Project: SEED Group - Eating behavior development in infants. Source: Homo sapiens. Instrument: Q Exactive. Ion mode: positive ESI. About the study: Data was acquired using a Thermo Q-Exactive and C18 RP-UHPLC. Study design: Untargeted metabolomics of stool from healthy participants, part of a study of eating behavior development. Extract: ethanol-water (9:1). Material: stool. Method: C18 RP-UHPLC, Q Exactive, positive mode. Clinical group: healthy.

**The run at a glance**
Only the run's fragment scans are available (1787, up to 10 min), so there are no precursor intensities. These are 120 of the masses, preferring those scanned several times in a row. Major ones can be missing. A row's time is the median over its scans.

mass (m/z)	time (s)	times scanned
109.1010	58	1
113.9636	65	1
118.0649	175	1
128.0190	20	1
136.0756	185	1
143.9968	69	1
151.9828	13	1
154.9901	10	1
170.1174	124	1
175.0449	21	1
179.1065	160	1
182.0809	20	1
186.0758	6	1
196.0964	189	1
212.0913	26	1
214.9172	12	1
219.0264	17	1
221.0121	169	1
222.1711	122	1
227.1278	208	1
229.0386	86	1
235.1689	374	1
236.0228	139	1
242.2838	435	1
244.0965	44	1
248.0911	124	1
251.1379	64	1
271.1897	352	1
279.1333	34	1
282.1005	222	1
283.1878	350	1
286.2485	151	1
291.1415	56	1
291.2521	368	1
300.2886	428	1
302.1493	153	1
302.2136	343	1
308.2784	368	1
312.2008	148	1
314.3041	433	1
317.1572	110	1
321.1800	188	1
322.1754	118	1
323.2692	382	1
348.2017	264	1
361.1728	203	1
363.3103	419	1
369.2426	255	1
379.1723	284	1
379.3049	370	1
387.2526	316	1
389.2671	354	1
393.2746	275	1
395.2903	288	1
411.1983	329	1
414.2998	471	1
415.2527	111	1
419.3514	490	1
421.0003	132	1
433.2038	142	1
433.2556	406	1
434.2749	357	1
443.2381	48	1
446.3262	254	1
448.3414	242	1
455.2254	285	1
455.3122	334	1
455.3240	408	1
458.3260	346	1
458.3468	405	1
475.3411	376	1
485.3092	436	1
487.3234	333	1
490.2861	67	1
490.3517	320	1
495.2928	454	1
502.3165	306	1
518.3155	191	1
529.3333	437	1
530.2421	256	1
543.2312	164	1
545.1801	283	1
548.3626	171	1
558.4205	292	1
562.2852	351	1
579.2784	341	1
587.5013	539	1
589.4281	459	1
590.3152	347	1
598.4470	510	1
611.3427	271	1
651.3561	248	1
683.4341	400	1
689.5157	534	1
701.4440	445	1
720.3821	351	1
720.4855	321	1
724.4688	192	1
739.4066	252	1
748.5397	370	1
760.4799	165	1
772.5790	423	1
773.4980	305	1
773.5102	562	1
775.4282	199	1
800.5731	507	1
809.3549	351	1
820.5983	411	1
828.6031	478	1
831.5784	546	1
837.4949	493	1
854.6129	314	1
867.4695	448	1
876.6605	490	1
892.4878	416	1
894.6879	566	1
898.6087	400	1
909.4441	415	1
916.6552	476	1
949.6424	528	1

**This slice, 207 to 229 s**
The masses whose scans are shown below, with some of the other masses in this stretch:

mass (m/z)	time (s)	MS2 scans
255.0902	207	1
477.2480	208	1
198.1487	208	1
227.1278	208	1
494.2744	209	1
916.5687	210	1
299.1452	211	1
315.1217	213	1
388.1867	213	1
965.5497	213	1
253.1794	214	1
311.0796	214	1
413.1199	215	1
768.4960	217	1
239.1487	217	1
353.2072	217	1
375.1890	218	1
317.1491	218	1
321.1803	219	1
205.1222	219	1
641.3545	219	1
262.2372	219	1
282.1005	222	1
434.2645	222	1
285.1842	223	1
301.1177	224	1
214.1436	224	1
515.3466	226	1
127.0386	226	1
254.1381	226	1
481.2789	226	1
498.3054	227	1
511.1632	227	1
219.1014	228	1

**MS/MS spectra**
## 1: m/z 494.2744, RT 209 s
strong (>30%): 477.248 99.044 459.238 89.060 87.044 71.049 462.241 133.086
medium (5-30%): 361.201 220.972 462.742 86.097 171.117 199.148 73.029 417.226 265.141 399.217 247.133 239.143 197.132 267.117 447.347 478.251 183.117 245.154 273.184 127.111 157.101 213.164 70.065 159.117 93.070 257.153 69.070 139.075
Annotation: Likely formula C26H36O8 ([M+NH4]+, ion C26H40NO8+). Confidence 0.96.
Peak formulas, by exact mass:
477.248: C26H37O8+ (NH3 lost)
459.238: C26H35O7+ (H2O + NH3 lost)
417.226: C24H33O6+ (C2H7NO2 lost)
399.217: C24H31O5+
361.201: C21H29O5+
273.184: C18H25O2+
267.117: C21H15+
257.153: C17H21O2+
247.133: C15H19O3+
245.154: C16H21O2+
239.143: C17H19O+
213.164: C16H21+
199.148: C15H19+
197.132: C15H17+
183.117: C14H15+
171.117: C13H15+
159.117: C12H15+
157.101: C12H13+
139.075: C8H11O2+
127.111: C8H15O+
99.044: C5H7O2+
93.070: C7H9+
89.060: C4H9O2+
87.044: C4H7O2+
73.029: C3H5O2+
71.049: C4H7O+
69.070: C5H9+

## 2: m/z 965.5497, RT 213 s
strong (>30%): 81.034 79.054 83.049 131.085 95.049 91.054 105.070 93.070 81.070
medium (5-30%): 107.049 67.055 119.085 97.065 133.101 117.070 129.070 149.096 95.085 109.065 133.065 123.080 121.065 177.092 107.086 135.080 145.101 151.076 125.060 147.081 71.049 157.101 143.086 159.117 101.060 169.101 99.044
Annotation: Likely formula C22H42O11 ([2M+H]+, ion C44H85O22+). This ion alone may not settle the call. Confidence 0.71.
Peak formulas, by exact mass:
177.092: C11H13O2+
169.101: C13H13+
159.117: C12H15+
157.101: C12H13+
151.076: C9H11O2+
149.096: C10H13O+
147.081: C10H11O+
145.101: C11H13+
143.086: C11H11+
135.080: C9H11O+
133.065: C9H9O+
131.085: C10H11+
129.070: C10H9+
125.060: C7H9O2+
123.080: C8H11O+
121.065: C8H9O+
119.085: C9H11+
117.070: C9H9+
109.065: C7H9O+
107.086: C8H11+
107.049: C7H7O+
105.070: C8H9+
101.060: C5H9O2+
99.044: C5H7O2+
97.065: C6H9O+
95.085: C7H11+
95.049: C6H7O+
93.070: C7H9+
91.054: C7H7+
83.049: C5H7O+
81.070: C6H9+
81.034: C5H5O+
79.054: C6H7+
71.049: C4H7O+
67.055: C5H7+

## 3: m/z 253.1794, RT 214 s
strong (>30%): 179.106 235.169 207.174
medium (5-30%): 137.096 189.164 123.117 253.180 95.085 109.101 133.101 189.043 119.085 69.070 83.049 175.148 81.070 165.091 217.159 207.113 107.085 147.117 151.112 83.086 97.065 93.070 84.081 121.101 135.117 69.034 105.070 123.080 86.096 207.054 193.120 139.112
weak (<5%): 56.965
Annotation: Likely formula C15H24O3 ([M+H]+, ion C15H25O3+). Confidence 0.94.
Peak formulas, by exact mass:
253.180: C15H25O3+ precursor
235.169: C15H23O2+ (H2O lost)
217.159: C15H21O+ (2 H2O lost)
207.174: C14H23O+ (CH2O2 lost)
189.164: C14H21+ (CH2O2 + H2O lost)
179.106: C11H15O2+ (C4H10O lost)
175.148: C13H19+ (C2H6O3 lost)
165.091: C10H13O2+ (C5H12O lost)
151.112: C10H15O+
147.117: C11H15+
139.112: C9H15O+
137.096: C9H13O+
135.117: C10H15+
123.117: C9H15+
123.080: C8H11O+
121.101: C9H13+
119.085: C9H11+
109.101: C8H13+
107.085: C8H11+
105.070: C8H9+
97.065: C6H9O+
95.085: C7H11+
93.070: C7H9+
83.086: C6H11+
83.049: C5H7O+
81.070: C6H9+
69.070: C5H9+
69.034: C4H5O+

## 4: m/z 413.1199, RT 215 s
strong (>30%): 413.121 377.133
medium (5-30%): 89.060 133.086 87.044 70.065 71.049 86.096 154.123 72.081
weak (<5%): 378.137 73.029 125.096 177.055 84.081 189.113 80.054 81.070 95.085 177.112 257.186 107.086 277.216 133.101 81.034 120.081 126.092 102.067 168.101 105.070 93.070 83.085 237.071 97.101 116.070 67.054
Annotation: Small ions: 154.123 C9H16NO+, 125.096 C8H13O+, 107.086 C8H11+, 95.085 C7H11+, 89.060 C4H9O2+, 87.044 C4H7O2+, 86.096 C5H12N+, 84.081 C5H10N+, 81.070 C6H9+, 81.034 C5H5O+, 73.029 C3H5O2+, 72.081 C4H10N+, 71.049 C4H7O+, 70.065 C4H8N+. Often a marker: 89.060 (polyethylene glycol unit), 70.065 (proline immonium); isomers are possible.

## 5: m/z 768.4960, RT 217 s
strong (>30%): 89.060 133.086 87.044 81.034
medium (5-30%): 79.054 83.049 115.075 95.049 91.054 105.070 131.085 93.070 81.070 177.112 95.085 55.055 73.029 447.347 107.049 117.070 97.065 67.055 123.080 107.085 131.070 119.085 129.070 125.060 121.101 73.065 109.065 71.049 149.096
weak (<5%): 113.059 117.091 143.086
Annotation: Small ions: 149.096 C10H13O+, 131.085 C10H11+, 131.070 C6H11O3+, 129.070 C10H9+, 125.060 C7H9O2+, 123.080 C8H11O+, 121.101 C9H13+, 119.085 C9H11+, 117.070 C9H9+, 107.085 C8H11+, 107.049 C7H7O+, 105.070 C8H9+, 95.085 C7H11+, 93.070 C7H9+, 91.054 C7H7+, 89.060 C4H9O2+, 87.044 C4H7O2+, 83.049 C5H7O+, 81.070 C6H9+, 81.034 C5H5O+, 79.054 C6H7+, 73.065 C4H9O+, 73.029 C3H5O2+, 71.049 C4H7O+, 67.055 C5H7+, 55.055 C4H7+. Often a marker: 89.060 (polyethylene glycol unit); isomers are possible.

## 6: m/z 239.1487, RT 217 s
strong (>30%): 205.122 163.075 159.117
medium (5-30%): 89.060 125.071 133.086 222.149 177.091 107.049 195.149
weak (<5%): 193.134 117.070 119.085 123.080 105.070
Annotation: Composition C10H23O6+; not identified further. This scan alone may not settle the call. Some main peaks are unassigned, so the spectrum may be mixed.

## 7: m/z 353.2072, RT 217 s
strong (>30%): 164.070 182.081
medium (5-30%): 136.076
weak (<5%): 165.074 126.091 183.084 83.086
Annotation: Ion formula probably C18H29N2O5+. Confidence 0.71.
Peak formulas, by exact mass:
182.081: C9H12NO3+
164.070: C9H10NO2+
136.076: C8H10NO+

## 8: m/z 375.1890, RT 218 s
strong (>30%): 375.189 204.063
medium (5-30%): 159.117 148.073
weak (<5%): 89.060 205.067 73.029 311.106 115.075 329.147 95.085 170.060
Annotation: Ion formula probably C18H28N2NaO5+. Confidence 0.52.
Peak formulas, by exact mass:
375.189: C18H28N2NaO5+ precursor
204.063: C9H11NNaO3+
159.117: C12H15+
148.073: C7H11NNaO+

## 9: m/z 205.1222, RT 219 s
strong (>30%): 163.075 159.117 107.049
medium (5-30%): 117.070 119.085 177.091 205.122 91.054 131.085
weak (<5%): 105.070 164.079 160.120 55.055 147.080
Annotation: Composition C13H17O2+; not identified further. Confidence 1.00.
Peak formulas, by exact mass:
205.122: C13H17O2+ precursor
177.091: C11H13O2+ (C2H4 lost)
163.075: C10H11O2+ (C3H6 lost)
159.117: C12H15+ (CH2O2 lost)
131.085: C10H11+ (C3H6O2 lost)
119.085: C9H11+ (C4H6O2 lost)
117.070: C9H9+ (C4H8O2 lost)
107.049: C7H7O+ (C6H10O lost)
105.070: C8H9+
91.054: C7H7+

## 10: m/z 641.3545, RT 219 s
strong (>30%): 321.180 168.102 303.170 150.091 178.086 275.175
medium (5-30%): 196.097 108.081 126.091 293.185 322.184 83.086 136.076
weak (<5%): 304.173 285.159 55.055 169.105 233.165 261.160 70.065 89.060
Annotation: Ion formula probably C34H49N4O8+. This ion alone may not settle the call. Confidence 0.74.
Peak formulas, by exact mass:
321.180: C17H25N2O4+
303.170: C17H23N2O3+
293.185: C16H25N2O3+
275.175: C16H23N2O2+
196.097: C10H14NO3+
178.086: C10H12NO2+
168.102: C9H14NO2+
150.091: C9H12NO+
136.076: C8H10NO+
126.091: C7H12NO+
108.081: C7H10N+
83.086: C6H11+

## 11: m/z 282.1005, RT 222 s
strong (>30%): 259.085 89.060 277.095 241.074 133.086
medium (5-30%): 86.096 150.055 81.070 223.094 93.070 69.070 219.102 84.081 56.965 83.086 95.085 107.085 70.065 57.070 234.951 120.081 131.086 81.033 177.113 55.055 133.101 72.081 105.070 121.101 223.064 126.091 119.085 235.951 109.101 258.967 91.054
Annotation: Likely metal adduct ion. This scan alone may not settle the call. Confidence 0.74.

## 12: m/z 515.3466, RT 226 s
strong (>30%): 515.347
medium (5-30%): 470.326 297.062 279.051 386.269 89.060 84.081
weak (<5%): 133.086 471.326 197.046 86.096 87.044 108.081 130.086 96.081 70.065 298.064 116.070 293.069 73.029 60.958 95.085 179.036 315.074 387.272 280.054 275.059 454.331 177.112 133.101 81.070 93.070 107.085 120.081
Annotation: Precursor loses CH3NO to 470.326. Small ions: 108.081 C7H10N+, 96.081 C6H10N+, 89.060 C4H9O2+, 87.044 C4H7O2+, 86.096 C5H12N+, 84.081 C5H10N+, 70.065 C4H8N+. Often a marker: 89.060 (polyethylene glycol unit), 84.081 (lysine or pipecolate immonium); isomers are possible.

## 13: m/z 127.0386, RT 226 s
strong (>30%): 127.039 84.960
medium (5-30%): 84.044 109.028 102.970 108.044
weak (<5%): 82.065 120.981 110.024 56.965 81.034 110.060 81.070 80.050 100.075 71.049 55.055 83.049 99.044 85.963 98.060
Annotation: Composition C6H7O3+; not identified further.

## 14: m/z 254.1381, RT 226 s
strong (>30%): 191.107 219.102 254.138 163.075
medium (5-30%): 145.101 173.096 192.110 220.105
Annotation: Ibuprofen carboxy acid, CC(Cc1ccc(C(C)C(=O)O)cc1)C(=O)O; C13H16O4, [M+NH4]+. No standard was run. Confidence 0.92.
Peak formulas, by exact mass:
254.138: C13H20NO4+ precursor
219.102: C13H15O3+ (H2O + NH3 lost)
191.107: C12H15O2+ (CH5NO2 lost)
173.096: C12H13O+
163.075: C10H11O2+ (C3H9NO2 lost)
145.101: C11H13+
Ranked candidates for C13H16O4 [M+NH4]+:
Ibuprofen carboxy acid, CC(Cc1ccc(C(C)C(=O)O)cc1)C(=O)O: 0.92
other: 0.08

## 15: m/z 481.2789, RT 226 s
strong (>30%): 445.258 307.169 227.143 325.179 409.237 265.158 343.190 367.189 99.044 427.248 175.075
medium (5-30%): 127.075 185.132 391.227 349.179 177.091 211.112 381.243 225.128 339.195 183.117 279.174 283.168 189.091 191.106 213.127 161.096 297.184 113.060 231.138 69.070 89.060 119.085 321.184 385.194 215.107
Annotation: Ion formula probably C26H41O8+. This scan alone may not settle the call. Confidence 0.75.
Peak formulas, by exact mass:
445.258: C26H37O6+ (2 H2O lost)
427.248: C26H35O5+ (3 H2O lost)
409.237: C26H33O4+
391.227: C26H31O3+
381.243: C25H33O3+
367.189: C23H27O4+
349.179: C23H25O3+
231.138: C15H19O2+
227.143: C16H19O+
225.128: C16H17O+
215.107: C14H15O2+
213.127: C15H17O+
211.112: C15H15O+
191.106: C12H15O2+
189.091: C12H13O2+
185.132: C14H17+
183.117: C14H15+
177.091: C11H13O2+
175.075: C11H11O2+
161.096: C11H13O+
127.075: C7H11O2+
119.085: C9H11+
113.060: C6H9O2+
99.044: C5H7O2+
89.060: C4H9O2+
69.070: C5H9+

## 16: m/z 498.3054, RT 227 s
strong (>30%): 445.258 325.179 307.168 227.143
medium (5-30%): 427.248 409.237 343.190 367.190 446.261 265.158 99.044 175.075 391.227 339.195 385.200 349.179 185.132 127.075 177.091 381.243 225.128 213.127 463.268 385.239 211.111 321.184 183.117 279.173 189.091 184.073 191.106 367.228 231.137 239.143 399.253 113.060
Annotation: Likely formula C26H40O8 ([M+NH4]+, ion C26H44NO8+). Confidence 0.81.
Peak formulas, by exact mass:
463.268: C26H39O7+ (H2O + NH3 lost)
445.258: C26H37O6+ (2 H2O + NH3 lost)
427.248: C26H35O5+
409.237: C26H33O4+
399.253: C25H35O4+
385.239: C24H33O4+
385.200: C23H29O5+
381.243: C25H33O3+
367.228: C24H31O3+
367.190: C23H27O4+
265.158: C19H21O+
239.143: C17H19O+
231.137: C15H19O2+
227.143: C16H19O+
225.128: C16H17O+
213.127: C15H17O+
211.111: C15H15O+
191.106: C12H15O2+
189.091: C12H13O2+
185.132: C14H17+
183.117: C14H15+
177.091: C11H13O2+
175.075: C11H11O2+
127.075: C7H11O2+
113.060: C6H9O2+
99.044: C5H7O2+

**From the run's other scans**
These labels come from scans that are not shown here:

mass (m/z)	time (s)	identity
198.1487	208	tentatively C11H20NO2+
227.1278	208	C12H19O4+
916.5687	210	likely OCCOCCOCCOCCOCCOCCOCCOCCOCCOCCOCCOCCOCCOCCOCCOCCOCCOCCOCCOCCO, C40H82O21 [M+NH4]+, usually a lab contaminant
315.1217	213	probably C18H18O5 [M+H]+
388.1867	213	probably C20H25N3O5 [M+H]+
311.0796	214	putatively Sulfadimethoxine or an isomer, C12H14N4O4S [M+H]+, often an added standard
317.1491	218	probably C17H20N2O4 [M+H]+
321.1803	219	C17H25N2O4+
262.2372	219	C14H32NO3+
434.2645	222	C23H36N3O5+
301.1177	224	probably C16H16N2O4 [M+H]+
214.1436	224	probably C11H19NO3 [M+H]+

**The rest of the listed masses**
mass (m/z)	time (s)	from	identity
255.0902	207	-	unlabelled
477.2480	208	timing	probably [M+H]+ of the molecule that gives 494.2744 (C26H36O8)
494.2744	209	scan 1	probably C26H36O8 [M+NH4]+
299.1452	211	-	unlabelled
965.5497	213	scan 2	probably C22H42O11 [2M+H]+
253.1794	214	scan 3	probably C15H24O3 [M+H]+
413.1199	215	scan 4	unlabelled
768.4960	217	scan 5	unlabelled
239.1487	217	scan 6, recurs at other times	probably C10H23O6+ (the spectrum may be mixed) (perhaps background, or a peak's tail)
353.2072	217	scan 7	tentatively C18H29N2O5+
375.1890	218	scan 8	tentatively C18H28N2NaO5+
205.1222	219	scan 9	C13H17O2+
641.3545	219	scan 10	tentatively C34H49N4O8+
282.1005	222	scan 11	probably a metal adduct ion
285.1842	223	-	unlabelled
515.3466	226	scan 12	unlabelled
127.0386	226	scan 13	probably C6H7O3+
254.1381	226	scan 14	Ibuprofen carboxy acid, C13H16O4 [M+NH4]+
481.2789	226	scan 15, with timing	probably [M+H]+ of the molecule that gives 498.3054 (C26H40O8)
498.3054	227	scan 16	probably C26H40O8 [M+NH4]+
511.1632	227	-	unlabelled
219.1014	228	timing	probably [M+H-H2O]+ of the molecule that gives 254.1381 (Ibuprofen carboxy acid)

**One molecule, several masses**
- At 209 s, 2 masses probably come from one molecule, C26H36O8: 494.2744 [M+NH4]+ and 477.2480 [M+H]+.
- At 226 s, 2 masses probably come from one molecule, Ibuprofen carboxy acid (C13H16O4): 254.1381 [M+NH4]+ and 219.1014 [M+H-H2O]+.
- At 227 s, 2 masses probably come from one molecule, C26H40O8: 498.3054 [M+NH4]+ and 481.2789 [M+H]+.